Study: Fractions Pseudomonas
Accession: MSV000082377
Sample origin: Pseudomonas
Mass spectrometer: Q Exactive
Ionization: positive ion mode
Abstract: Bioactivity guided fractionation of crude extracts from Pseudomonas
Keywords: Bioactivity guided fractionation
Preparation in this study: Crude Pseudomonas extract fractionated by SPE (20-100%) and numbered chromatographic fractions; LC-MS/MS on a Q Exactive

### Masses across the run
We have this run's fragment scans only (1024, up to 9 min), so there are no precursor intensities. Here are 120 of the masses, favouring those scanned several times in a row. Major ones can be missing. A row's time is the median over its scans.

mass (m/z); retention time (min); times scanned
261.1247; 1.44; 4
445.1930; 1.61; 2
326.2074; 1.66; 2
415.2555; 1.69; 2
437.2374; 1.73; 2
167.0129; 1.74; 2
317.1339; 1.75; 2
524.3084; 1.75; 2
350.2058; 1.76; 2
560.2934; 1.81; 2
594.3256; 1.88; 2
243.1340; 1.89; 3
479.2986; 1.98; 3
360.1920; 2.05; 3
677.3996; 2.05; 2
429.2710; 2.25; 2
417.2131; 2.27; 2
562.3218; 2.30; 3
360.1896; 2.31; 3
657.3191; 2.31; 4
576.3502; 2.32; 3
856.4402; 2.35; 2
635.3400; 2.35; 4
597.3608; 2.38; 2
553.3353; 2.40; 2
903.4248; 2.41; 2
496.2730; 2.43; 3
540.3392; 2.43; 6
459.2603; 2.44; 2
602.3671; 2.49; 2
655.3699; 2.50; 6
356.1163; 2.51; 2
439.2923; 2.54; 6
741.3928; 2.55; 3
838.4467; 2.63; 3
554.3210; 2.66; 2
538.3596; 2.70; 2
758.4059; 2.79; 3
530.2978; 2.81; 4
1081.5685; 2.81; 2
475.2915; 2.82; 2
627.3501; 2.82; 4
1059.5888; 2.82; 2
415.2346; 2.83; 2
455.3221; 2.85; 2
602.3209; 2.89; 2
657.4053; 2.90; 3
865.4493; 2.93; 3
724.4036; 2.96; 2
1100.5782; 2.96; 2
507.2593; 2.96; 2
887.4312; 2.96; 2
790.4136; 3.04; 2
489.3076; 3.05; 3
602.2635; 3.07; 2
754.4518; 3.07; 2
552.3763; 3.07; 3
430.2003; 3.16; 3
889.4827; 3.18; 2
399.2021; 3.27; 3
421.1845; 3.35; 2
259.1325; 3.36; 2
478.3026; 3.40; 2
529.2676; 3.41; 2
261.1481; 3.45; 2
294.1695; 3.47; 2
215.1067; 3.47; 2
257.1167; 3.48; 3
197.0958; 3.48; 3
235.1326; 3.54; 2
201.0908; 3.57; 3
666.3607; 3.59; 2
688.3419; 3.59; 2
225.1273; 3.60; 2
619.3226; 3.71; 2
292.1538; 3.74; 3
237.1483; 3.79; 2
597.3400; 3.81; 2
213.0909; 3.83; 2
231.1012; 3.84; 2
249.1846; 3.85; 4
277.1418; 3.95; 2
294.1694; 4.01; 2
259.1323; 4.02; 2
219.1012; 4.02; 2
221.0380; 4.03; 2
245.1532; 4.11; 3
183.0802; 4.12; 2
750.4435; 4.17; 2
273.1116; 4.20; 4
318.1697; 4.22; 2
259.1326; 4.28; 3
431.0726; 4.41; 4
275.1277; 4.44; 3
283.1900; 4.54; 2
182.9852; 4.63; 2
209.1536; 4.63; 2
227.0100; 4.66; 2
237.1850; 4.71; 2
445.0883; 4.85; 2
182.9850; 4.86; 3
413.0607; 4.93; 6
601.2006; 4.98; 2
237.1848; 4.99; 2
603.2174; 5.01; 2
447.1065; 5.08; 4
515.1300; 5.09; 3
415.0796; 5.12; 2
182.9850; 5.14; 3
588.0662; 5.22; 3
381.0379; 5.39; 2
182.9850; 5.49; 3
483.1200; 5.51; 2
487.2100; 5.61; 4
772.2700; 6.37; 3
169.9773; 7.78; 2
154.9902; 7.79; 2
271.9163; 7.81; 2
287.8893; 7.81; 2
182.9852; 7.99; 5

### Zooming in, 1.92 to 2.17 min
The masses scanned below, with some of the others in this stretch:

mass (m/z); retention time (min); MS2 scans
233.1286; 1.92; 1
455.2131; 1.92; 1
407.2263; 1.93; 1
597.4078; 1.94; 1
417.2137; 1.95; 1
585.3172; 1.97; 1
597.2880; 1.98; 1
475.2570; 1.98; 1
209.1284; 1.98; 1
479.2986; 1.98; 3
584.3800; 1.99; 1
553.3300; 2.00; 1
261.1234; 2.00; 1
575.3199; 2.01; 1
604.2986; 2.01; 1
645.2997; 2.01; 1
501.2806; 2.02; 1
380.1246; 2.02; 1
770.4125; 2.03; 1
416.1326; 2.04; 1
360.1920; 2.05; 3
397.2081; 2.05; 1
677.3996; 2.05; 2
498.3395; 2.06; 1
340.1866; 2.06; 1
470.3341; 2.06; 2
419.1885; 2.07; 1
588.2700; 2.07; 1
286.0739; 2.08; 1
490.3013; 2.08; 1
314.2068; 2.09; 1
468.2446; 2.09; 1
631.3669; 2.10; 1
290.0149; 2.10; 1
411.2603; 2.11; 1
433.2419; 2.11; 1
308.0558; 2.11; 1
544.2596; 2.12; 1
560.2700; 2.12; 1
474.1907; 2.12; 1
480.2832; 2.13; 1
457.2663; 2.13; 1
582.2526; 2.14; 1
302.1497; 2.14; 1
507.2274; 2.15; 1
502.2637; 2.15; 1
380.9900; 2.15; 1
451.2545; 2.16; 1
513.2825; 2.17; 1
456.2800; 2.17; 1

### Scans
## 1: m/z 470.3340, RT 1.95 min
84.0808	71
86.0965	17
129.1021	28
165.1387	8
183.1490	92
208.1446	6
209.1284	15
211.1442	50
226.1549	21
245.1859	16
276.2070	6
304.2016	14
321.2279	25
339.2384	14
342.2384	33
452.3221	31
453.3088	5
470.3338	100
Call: Ion C23H44N5O5+, likely [M+H]+ of C23H43N5O5; structure open. Confidence 0.98.
Structure candidates for C23H43N5O5 [M+H]+, most likely first: CC(C)CC(NC(=O)C(CC(C)C)NC(=O)C1CCCN1C(=O)C(N)CCCCN)C(=O)O (in silico), p=0.05; CCC(C)C(NC(=O)C1CCCN1C(=O)C(N)CCCCN)C(=O)NC(CC(C)C)C(=O)O (in silico), p=0.03; CCC(C)C(NC(=O)C(CC(C)C)NC(=O)C1CCCN1C(=O)C(N)CCCCN)C(=O)O (in silico), p=0.03; something else, p=0.89
Peak assignments: 470.3338 C23H44N5O5+ precursor; 453.3088 C23H41N4O5+ loss of NH3; 452.3221 C23H42N5O4+ loss of H2O; 342.2384 C17H32N3O4+; 339.2384 C17H31N4O3+; 321.2279 C17H29N4O2+; 304.2016 C19H28O3+•; 276.2070 C16H26N3O+; 245.1859 C12H25N2O3+; 226.1549 C11H20N3O2+; 211.1442 C11H19N2O2+; 209.1284 C11H17N2O2+; 208.1446 C11H18N3O+; 183.1490 C10H19N2O+; 165.1387 C10H17N2+; 129.1021 C6H13N2O+; 86.0965 C5H12N+; 84.0808 C5H10N+

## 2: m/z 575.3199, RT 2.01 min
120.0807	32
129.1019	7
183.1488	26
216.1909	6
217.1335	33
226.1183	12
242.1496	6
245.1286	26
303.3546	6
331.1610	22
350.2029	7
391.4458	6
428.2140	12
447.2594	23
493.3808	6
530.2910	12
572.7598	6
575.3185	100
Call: By mass alone: 120.0807 C8H10N+. Often a marker: 120.0807 (phenylalanine immonium); isomers are possible.

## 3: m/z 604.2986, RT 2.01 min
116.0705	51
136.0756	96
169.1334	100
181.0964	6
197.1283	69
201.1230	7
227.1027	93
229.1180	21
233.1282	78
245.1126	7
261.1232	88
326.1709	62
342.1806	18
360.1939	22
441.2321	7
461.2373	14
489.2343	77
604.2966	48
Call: [M+H]+ of C29H41N5O9; probably beta-casochemotide-1, CC(C)C(NC(=O)C1CCCN1C(=O)C(N)Cc1ccc(O)cc1)C(=O)NC(CCC(=O)O)C(=O)N1CCCC1C(=O)O or a near isomer. Confidence 0.79.
Peak assignments: 604.2966 C29H42N5O9+ precursor; 489.2343 C24H33N4O7+; 461.2373 C23H33N4O6+; 441.2321 C20H33N4O7+; 342.1806 C19H24N3O3+; 326.1709 C15H24N3O5+; 261.1232 C14H17N2O3+; 245.1126 C10H17N2O5+; 233.1282 C13H17N2O2+; 229.1180 C10H17N2O4+; 227.1027 C10H15N2O4+; 201.1230 C9H17N2O3+; 197.1283 C10H17N2O2+; 181.0964 C9H13N2O2+; 169.1334 C9H17N2O+; 136.0756 C8H10NO+; 116.0705 C5H10NO2+

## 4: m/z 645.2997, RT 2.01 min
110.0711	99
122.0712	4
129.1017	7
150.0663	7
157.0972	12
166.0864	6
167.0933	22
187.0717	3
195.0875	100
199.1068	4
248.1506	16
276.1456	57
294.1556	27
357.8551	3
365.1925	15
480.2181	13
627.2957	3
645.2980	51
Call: By mass alone: 157.0972 C7H13N2O2+, 110.0711 C5H8N3+. Often a marker: 110.0711 (histidine immonium); isomers are possible.

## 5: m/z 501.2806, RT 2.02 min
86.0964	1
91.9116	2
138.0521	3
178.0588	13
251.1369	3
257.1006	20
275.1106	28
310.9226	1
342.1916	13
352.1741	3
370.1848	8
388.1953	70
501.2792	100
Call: Tentative composition C23H38N6NaO5+. Confidence 0.66.
Peak assignments: 501.2792 C23H38N6NaO5+ precursor; 388.1953 C17H27N5NaO4+; 370.1848 C17H25N5NaO3+; 257.1006 C11H14N4NaO2+; 178.0588 C6H9N3NaO2+

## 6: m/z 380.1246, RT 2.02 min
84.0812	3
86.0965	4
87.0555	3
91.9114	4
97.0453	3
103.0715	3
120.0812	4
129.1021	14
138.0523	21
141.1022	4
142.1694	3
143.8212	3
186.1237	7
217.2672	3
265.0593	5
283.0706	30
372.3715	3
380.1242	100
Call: By mass alone: 141.1022 C7H13N2O+, 129.1021 C6H13N2O+, 120.0812 C8H10N+, 87.0555 C3H7N2O+, 86.0965 C5H12N+, 84.0812 C5H10N+. Formula candidates: C20H18N3O5+, score 0.36.

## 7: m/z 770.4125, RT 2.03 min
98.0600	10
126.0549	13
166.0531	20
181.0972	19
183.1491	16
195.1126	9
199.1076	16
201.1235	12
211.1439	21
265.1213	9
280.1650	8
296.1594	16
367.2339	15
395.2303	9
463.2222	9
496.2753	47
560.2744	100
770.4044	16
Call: By mass alone: 126.0549 C6H8NO2+, 98.0600 C5H8NO+.

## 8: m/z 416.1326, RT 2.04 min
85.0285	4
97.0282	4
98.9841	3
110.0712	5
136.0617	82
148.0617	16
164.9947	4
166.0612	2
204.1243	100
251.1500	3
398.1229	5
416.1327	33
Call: Ion C15H23N5O7P+, likely [M+H]+ of C15H22N5O7P; structure open. Confidence 0.97.
Structure candidates for C15H22N5O7P [M+H]+, most likely first: CC(C)=CCNc1ncnc2c1ncn2C1OC(CO)C(OP(=O)(O)O)C1O (in silico), p=0.13; CC(C)=CCNc1ncnc2c1ncn2C1OC(CO)C(O)C1OP(=O)(O)O (in silico), p=0.03; something else, p=0.84
Peak assignments: 416.1327 C15H23N5O7P+ precursor; 398.1229 C15H21N5O6P+ loss of H2O; 204.1243 C10H14N5+; 164.9947 C4H6O5P+; 148.0617 C6H6N5+; 136.0617 C5H6N5+; 110.0712 C5H8N3+

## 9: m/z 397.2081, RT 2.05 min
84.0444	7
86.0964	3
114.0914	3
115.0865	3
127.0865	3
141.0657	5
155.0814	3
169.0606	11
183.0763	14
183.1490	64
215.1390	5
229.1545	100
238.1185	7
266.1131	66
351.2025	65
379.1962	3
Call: Ion C18H29N4O6+, likely [M+H]+ of C18H28N4O6; structure open. Confidence 0.96.
Structure candidates for C18H28N4O6 [M+H]+, most likely first: CCC(C)C(NC(=O)C1CCCN1C(=O)CNC(=O)C1CCC(=O)N1)C(=O)O (in silico), p=0.18; CC(C)CC(NC(=O)C1CCCN1C(=O)CNC(=O)C1CCC(=O)N1)C(=O)O (in silico), p=0.05; something else, p=0.77
Peak assignments: 351.2025 C17H27N4O4+ loss of CH2O2; 266.1131 C12H16N3O4+; 238.1185 C11H16N3O3+; 229.1545 C11H21N2O3+; 215.1390 C10H19N2O3+; 183.1490 C10H19N2O+; 183.0763 C8H11N2O3+; 169.0606 C7H9N2O3+; 141.0657 C6H9N2O2+; 84.0444 C4H6NO+

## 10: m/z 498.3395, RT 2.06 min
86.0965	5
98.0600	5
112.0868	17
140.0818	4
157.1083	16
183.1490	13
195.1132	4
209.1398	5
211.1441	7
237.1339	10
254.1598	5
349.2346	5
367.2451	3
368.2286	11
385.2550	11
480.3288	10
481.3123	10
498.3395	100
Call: Ion C23H44N7O5+, likely [M+H]+ of C23H43N7O5; structure open. Confidence 0.99.
Peak assignments: 498.3395 C23H44N7O5+ precursor; 481.3123 C23H41N6O5+ loss of NH3; 480.3288 C23H42N7O4+ loss of H2O; 385.2550 C17H33N6O4+; 368.2286 C17H30N5O4+; 367.2451 C17H31N6O3+; 349.2346 C17H29N6O2+; 254.1598 C11H20N5O2+; 237.1339 C11H17N4O2+; 211.1441 C11H19N2O2+; 209.1398 C10H17N4O+; 195.1132 C10H15N2O2+; 183.1490 C10H19N2O+; 157.1083 C6H13N4O+; 140.0818 C6H10N3O+; 112.0868 C5H10N3+; 98.0600 C5H8NO+; 86.0965 C5H12N+

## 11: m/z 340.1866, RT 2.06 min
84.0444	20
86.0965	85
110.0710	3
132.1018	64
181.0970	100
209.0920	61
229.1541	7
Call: Ion C16H26N3O5+, likely [M+H]+ of C16H25N3O5; structure open. Confidence 0.74.
Structure candidates for C16H25N3O5 [M+H]+, most likely first: CC(C)CC(NC(=O)C1CCCN1C(=O)C1CCC(=O)N1)C(=O)O (in silico), p=0.08; CCC(C)C(NC(=O)C1CCCN1C(=O)C1CCC(=O)N1)C(=O)O (in silico), p=0.06; something else, p=0.86
Peak assignments: 229.1541 C11H21N2O3+; 209.0920 C10H13N2O3+; 181.0970 C9H13N2O2+; 132.1018 C6H14NO2+; 86.0965 C5H12N+; 84.0444 C4H6NO+

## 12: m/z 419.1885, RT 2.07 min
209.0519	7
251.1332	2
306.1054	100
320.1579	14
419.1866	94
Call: Comes out with scan 9, and the two masses fit one molecule, C18H28N4O6, as [M+H]+ there and [M+Na]+ here. Going by this scan only: Precursor ion composition C21H25F2N4O3+; no structure assigned.
Peak assignments: 419.1866 C21H25F2N4O3+ precursor; 306.1054 C15H14F2N3O2+

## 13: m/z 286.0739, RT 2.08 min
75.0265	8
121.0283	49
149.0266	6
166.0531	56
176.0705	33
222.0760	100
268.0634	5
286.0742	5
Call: Ion C12H16NO5S+, likely [M+H]+ of C12H15NO5S; structure open. Confidence 0.99.
Structure candidates for C12H15NO5S [M+H]+, most likely first: CS(=O)CCC(NC(=O)c1ccccc1O)C(=O)O (in silico), p=0.20; something else, p=0.80
Peak assignments: 286.0742 C12H16NO5S+ precursor; 268.0634 C12H14NO4S+ loss of H2O; 222.0760 C11H12NO4+ loss of CH4OS; 176.0705 C10H10NO2+; 166.0531 C5H12NO3S+; 149.0266 C5H9O3S+; 121.0283 C7H5O2+; 75.0265 C3H7S+

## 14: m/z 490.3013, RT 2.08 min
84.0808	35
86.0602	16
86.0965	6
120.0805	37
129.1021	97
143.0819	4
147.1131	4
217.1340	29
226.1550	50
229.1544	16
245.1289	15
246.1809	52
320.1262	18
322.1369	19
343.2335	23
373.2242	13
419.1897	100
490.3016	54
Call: By mass alone: 120.0805 C8H10N+, 86.0965 C5H12N+, 86.0602 C4H8NO+, 84.0808 C5H10N+. Often a marker: 120.0805 (phenylalanine immonium), 84.0808 (lysine or pipecolate immonium); isomers are possible.

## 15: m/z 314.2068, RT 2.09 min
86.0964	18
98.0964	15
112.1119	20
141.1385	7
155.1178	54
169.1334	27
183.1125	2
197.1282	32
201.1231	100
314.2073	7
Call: Ion C15H28N3O4+, likely [M+H]+ of C15H27N3O4; structure open. Confidence 0.71.
Peak assignments: 314.2073 C15H28N3O4+ precursor; 201.1231 C9H17N2O3+; 197.1282 C10H17N2O2+; 169.1334 C9H17N2O+; 155.1178 C8H15N2O+; 141.1385 C8H17N2+; 112.1119 C7H14N+; 98.0964 C6H12N+; 86.0964 C5H12N+

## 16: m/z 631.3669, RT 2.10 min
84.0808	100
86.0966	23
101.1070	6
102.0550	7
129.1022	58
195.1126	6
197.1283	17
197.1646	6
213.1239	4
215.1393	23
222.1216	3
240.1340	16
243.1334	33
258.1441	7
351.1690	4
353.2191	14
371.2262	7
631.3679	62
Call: By mass alone: 129.1022 C6H13N2O+, 102.0550 C4H8NO2+, 101.1070 C5H13N2+, 86.0966 C5H12N+, 84.0808 C5H10N+. Often a marker: 86.0966 (leucine or isoleucine immonium), 84.0808 (lysine or pipecolate immonium); isomers are possible.

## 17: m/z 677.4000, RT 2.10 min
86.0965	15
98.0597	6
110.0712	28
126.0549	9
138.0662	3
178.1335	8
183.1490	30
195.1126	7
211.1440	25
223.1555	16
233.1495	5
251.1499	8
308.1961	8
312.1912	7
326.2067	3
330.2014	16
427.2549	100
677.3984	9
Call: By mass alone: 126.0549 C6H8NO2+, 110.0712 C5H8N3+, 86.0965 C5H12N+. Often a marker: 110.0712 (histidine immonium), 86.0965 (leucine or isoleucine immonium); isomers are possible.

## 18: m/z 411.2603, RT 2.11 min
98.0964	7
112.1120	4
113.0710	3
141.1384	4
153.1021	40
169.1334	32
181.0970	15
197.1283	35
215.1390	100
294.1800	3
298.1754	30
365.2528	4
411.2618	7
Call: Ion C20H35N4O5+, likely [M+H]+ of C20H34N4O5; structure open. Confidence 0.96.
Peak assignments: 411.2618 C20H35N4O5+ precursor; 298.1754 C14H24N3O4+; 215.1390 C10H19N2O3+; 197.1283 C10H17N2O2+; 181.0970 C9H13N2O2+; 169.1334 C9H17N2O+; 153.1021 C8H13N2O+; 141.1384 C8H17N2+; 98.0964 C6H12N+

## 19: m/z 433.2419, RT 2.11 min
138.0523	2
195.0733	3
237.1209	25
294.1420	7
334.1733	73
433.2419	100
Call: Comes out with scan 18, and the two masses fit one molecule, C20H34N4O5, as [M+H]+ there and [M+Na]+ here. The ion is then C20H34N4NaO5+.
Peak assignments: 433.2419 C20H34N4NaO5+ precursor; 334.1733 C15H25N3NaO4+ loss of C5H9NO; 294.1420 C12H21N3NaO4+; 237.1209 C10H18N2NaO3+

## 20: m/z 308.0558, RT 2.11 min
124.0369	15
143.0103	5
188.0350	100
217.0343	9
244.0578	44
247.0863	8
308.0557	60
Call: Appears at about the same time as scan 13, and together they fit one molecule, C12H15NO5S, as [M+H]+ there and [M+Na]+ here. That would make the ion C12H15NNaO5S+.
Structure candidates for C12H15NO5S [M+Na]+, most likely first: CS(=O)CCC(NC(=O)c1ccccc1O)C(=O)O (in silico), p=0.06; [C-]#[N+]C(C=C(C=O)OC(=O)CCSC)C(=O)OCC, p=0.04; something else, p=0.90
Peak assignments: 308.0557 C12H15NNaO5S+ precursor; 244.0578 C11H11NNaO4+ loss of CH4OS; 143.0103 C7H4NaO2+; 124.0369 C4H7NNaO2+

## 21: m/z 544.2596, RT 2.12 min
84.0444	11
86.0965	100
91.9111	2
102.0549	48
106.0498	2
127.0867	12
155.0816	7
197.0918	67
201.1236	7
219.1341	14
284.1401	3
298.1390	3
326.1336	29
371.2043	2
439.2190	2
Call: Ion C23H38N5O10+, likely [M+H]+ of C23H37N5O10; structure open. Confidence 0.71.
Peak assignments: 326.1336 C14H20N3O6+; 219.1341 C9H19N2O4+; 201.1236 C9H17N2O3+; 197.0918 C9H13N2O3+; 155.0816 C7H11N2O2+; 127.0867 C6H11N2O+; 102.0549 C4H8NO2+; 86.0965 C5H12N+; 84.0444 C4H6NO+

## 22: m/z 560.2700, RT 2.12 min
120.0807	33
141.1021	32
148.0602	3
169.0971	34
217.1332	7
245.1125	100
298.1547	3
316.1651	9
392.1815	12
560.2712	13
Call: [M+H]+ of C27H37N5O8; probably CC(N)C(=O)N1CCCC1C(=O)NC(Cc1ccccc1)C(=O)N1CCCC1C(=O)NC(CCC(=O)O)C(=O)O or a near isomer. Confidence 0.77.
Peak assignments: 560.2712 C27H38N5O8+ precursor; 392.1815 C19H26N3O6+; 316.1651 C17H22N3O3+; 245.1125 C10H17N2O5+; 217.1332 C13H17N2O+; 169.0971 C8H13N2O2+; 141.1021 C7H13N2O+; 120.0807 C8H10N+

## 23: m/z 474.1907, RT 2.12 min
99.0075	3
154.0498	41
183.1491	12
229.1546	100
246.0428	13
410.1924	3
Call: Tentative composition C20H32N3O8S+. Confidence 0.85.
Peak assignments: 246.0428 C9H12NO5S+; 229.1546 C11H21N2O3+; 183.1491 C10H19N2O+; 154.0498 C7H8NO3+

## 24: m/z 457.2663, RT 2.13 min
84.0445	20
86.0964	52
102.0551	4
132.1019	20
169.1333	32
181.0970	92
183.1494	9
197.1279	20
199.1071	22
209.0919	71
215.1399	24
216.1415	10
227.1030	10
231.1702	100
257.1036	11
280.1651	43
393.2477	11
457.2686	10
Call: Ion C21H37N4O7+, likely [M+H]+ of C21H36N4O7; structure open. Confidence 0.97.
Structure candidates for C21H36N4O7 [M+H]+, most likely first: CC(C)CC(NC(=O)C(NC(=O)C1CCCN1C(=O)C(N)CCC(=O)O)C(C)C)C(=O)O (in silico), p=0.06; CCC(C)C(NC(=O)C(NC(=O)C1CCCN1C(=O)C(N)CCC(=O)O)C(C)C)C(=O)O (in silico), p=0.05; something else, p=0.89
Peak assignments: 457.2686 C21H37N4O7+ precursor; 393.2477 C20H33N4O4+ loss of CH2O2 + H2O; 280.1651 C14H22N3O3+; 231.1702 C11H23N2O3+; 227.1030 C10H15N2O4+; 215.1399 C10H19N2O3+; 209.0919 C10H13N2O3+; 199.1071 C9H15N2O3+; 197.1279 C10H17N2O2+; 183.1494 C10H19N2O+; 181.0970 C9H13N2O2+; 169.1333 C9H17N2O+; 132.1019 C6H14NO2+; 102.0551 C4H8NO2+; 86.0964 C5H12N+; 84.0445 C4H6NO+

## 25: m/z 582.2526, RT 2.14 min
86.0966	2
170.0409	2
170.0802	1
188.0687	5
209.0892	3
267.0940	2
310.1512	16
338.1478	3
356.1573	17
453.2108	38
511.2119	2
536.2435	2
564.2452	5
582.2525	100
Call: Elutes with scan 22, and the two masses fit one molecule, C27H37N5O8, as [M+H]+ there and [M+Na]+ here. [M+Na]+ of C27H37N5O8; probably CC(N)C(=O)N1CCCC1C(=O)NC(Cc1ccccc1)C(=O)N1CCCC1C(=O)NC(CCC(=O)O)C(=O)O or a near isomer. Confidence 0.74.
Peak assignments: 582.2525 C27H37N5NaO8+ precursor; 564.2452 C27H35N5NaO7+ loss of H2O; 453.2108 C22H30N4NaO5+; 338.1478 C17H21N3NaO3+; 209.0892 C8H14N2NaO3+; 188.0687 C9H11NNaO2+; 86.0966 C5H12N+

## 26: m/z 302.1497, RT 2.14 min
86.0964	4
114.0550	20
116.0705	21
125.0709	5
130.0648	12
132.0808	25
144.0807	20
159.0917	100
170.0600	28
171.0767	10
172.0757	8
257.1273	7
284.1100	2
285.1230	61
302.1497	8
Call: Level 2: trp-pro | C16H19N3O3 | [M+H]+ | NC(Cc1c[nH]c2ccccc12)C(=O)N1CCCC1C(=O)O.
Peak assignments: 302.1497 C16H20N3O3+ precursor; 285.1230 C16H17N2O3+ loss of NH3; 257.1273 C15H17N2O2+ loss of CH3NO; 170.0600 C11H8NO+; 159.0917 C10H11N2+ tryptophan immonium; 144.0807 C10H10N+; 132.0808 C9H10N+

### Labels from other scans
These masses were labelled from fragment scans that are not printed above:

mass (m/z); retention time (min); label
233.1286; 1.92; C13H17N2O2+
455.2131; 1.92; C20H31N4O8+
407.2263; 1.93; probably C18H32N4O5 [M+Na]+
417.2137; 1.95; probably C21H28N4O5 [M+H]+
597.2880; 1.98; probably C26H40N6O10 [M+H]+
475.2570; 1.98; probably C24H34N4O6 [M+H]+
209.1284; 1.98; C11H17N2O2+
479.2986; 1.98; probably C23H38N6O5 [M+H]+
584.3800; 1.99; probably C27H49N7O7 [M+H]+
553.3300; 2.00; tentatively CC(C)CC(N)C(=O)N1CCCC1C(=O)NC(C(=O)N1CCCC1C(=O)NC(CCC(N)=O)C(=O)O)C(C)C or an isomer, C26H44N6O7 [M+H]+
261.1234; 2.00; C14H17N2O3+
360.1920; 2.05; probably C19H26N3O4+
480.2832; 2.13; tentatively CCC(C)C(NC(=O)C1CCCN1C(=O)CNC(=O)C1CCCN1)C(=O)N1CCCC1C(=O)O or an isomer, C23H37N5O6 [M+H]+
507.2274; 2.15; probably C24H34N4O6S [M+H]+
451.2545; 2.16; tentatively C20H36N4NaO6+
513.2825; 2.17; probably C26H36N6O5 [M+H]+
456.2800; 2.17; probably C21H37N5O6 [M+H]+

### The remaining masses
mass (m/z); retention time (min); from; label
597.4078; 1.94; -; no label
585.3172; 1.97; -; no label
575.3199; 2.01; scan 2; no label
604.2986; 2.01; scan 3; likely beta-casochemotide-1 or an isomer, C29H41N5O9 [M+H]+
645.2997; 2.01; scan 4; no label
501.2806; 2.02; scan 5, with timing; probably [M+Na]+ of the molecule that gives 479.2986 (C23H38N6O5)
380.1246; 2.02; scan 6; no label
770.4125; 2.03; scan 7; no label
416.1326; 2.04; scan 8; probably C15H22N5O7P [M+H]+
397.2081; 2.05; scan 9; probably C18H28N4O6 [M+H]+
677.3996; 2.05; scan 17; no label
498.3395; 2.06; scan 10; probably C23H43N7O5 [M+H]+
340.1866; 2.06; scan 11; probably C16H25N3O5 [M+H]+
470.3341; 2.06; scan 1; probably C23H43N5O5 [M+H]+
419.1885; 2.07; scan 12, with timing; C21H25F2N4O3+, though it may just be [M+Na]+ of the molecule that gives 397.2081 (C18H28N4O6)
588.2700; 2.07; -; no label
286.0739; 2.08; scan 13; probably C12H15NO5S [M+H]+
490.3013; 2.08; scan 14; no label
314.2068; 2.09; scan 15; probably C15H27N3O4 [M+H]+
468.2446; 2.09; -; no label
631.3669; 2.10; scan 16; no label
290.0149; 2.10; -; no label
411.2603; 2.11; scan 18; probably C20H34N4O5 [M+H]+
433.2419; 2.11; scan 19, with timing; probably [M+Na]+ of the molecule that gives 411.2603 (C20H34N4O5)
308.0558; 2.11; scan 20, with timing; probably [M+Na]+ of the molecule that gives 286.0739 (C12H15NO5S)
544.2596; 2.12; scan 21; probably C23H37N5O10 [M+H]+
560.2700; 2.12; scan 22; likely CC(N)C(=O)N1CCCC1C(=O)NC(Cc1ccccc1)C(=O)N1CCCC1C(=O)NC(CCC(=O)O)C(=O)O or an isomer, C27H37N5O8 [M+H]+
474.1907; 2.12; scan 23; tentatively C20H32N3O8S+
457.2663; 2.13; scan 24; probably C21H36N4O7 [M+H]+
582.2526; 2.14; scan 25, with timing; probably [M+Na]+ of the molecule that gives 560.2700 (C27H37N5O8)
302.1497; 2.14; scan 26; putatively trp-pro, C16H19N3O3 [M+H]+
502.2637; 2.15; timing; probably [M+Na]+ of the molecule that gives 480.2832 (C23H37N5O6)
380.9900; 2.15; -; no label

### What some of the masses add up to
- At 1.98 min, 2 masses probably come from one molecule, C23H38N6O5: 479.2986 [M+H]+ and 501.2806 [M+Na]+.
- At 2.08 min, 2 masses probably come from one molecule, C12H15NO5S: 286.0739 [M+H]+ and 308.0558 [M+Na]+.
- At 2.11 min, 2 masses probably come from one molecule, C20H34N4O5: 411.2603 [M+H]+ and 433.2419 [M+Na]+.
- At 2.12 min, 2 masses probably come from one molecule, likely CC(N)C(=O)N1CCCC1C(=O)NC(Cc1ccccc1)C(=O)N1CCCC1C(=O)NC(CCC(=O)O)C(=O)O or an isomer (C27H37N5O8): 560.2700 [M+H]+ and 582.2526 [M+Na]+.
- At 2.13 min, 2 masses probably come from one molecule, tentatively CCC(C)C(NC(=O)C1CCCN1C(=O)CNC(=O)C1CCCN1)C(=O)N1CCCC1C(=O)O or an isomer (C23H37N5O6): 480.2832 [M+H]+ and 502.2637 [M+Na]+.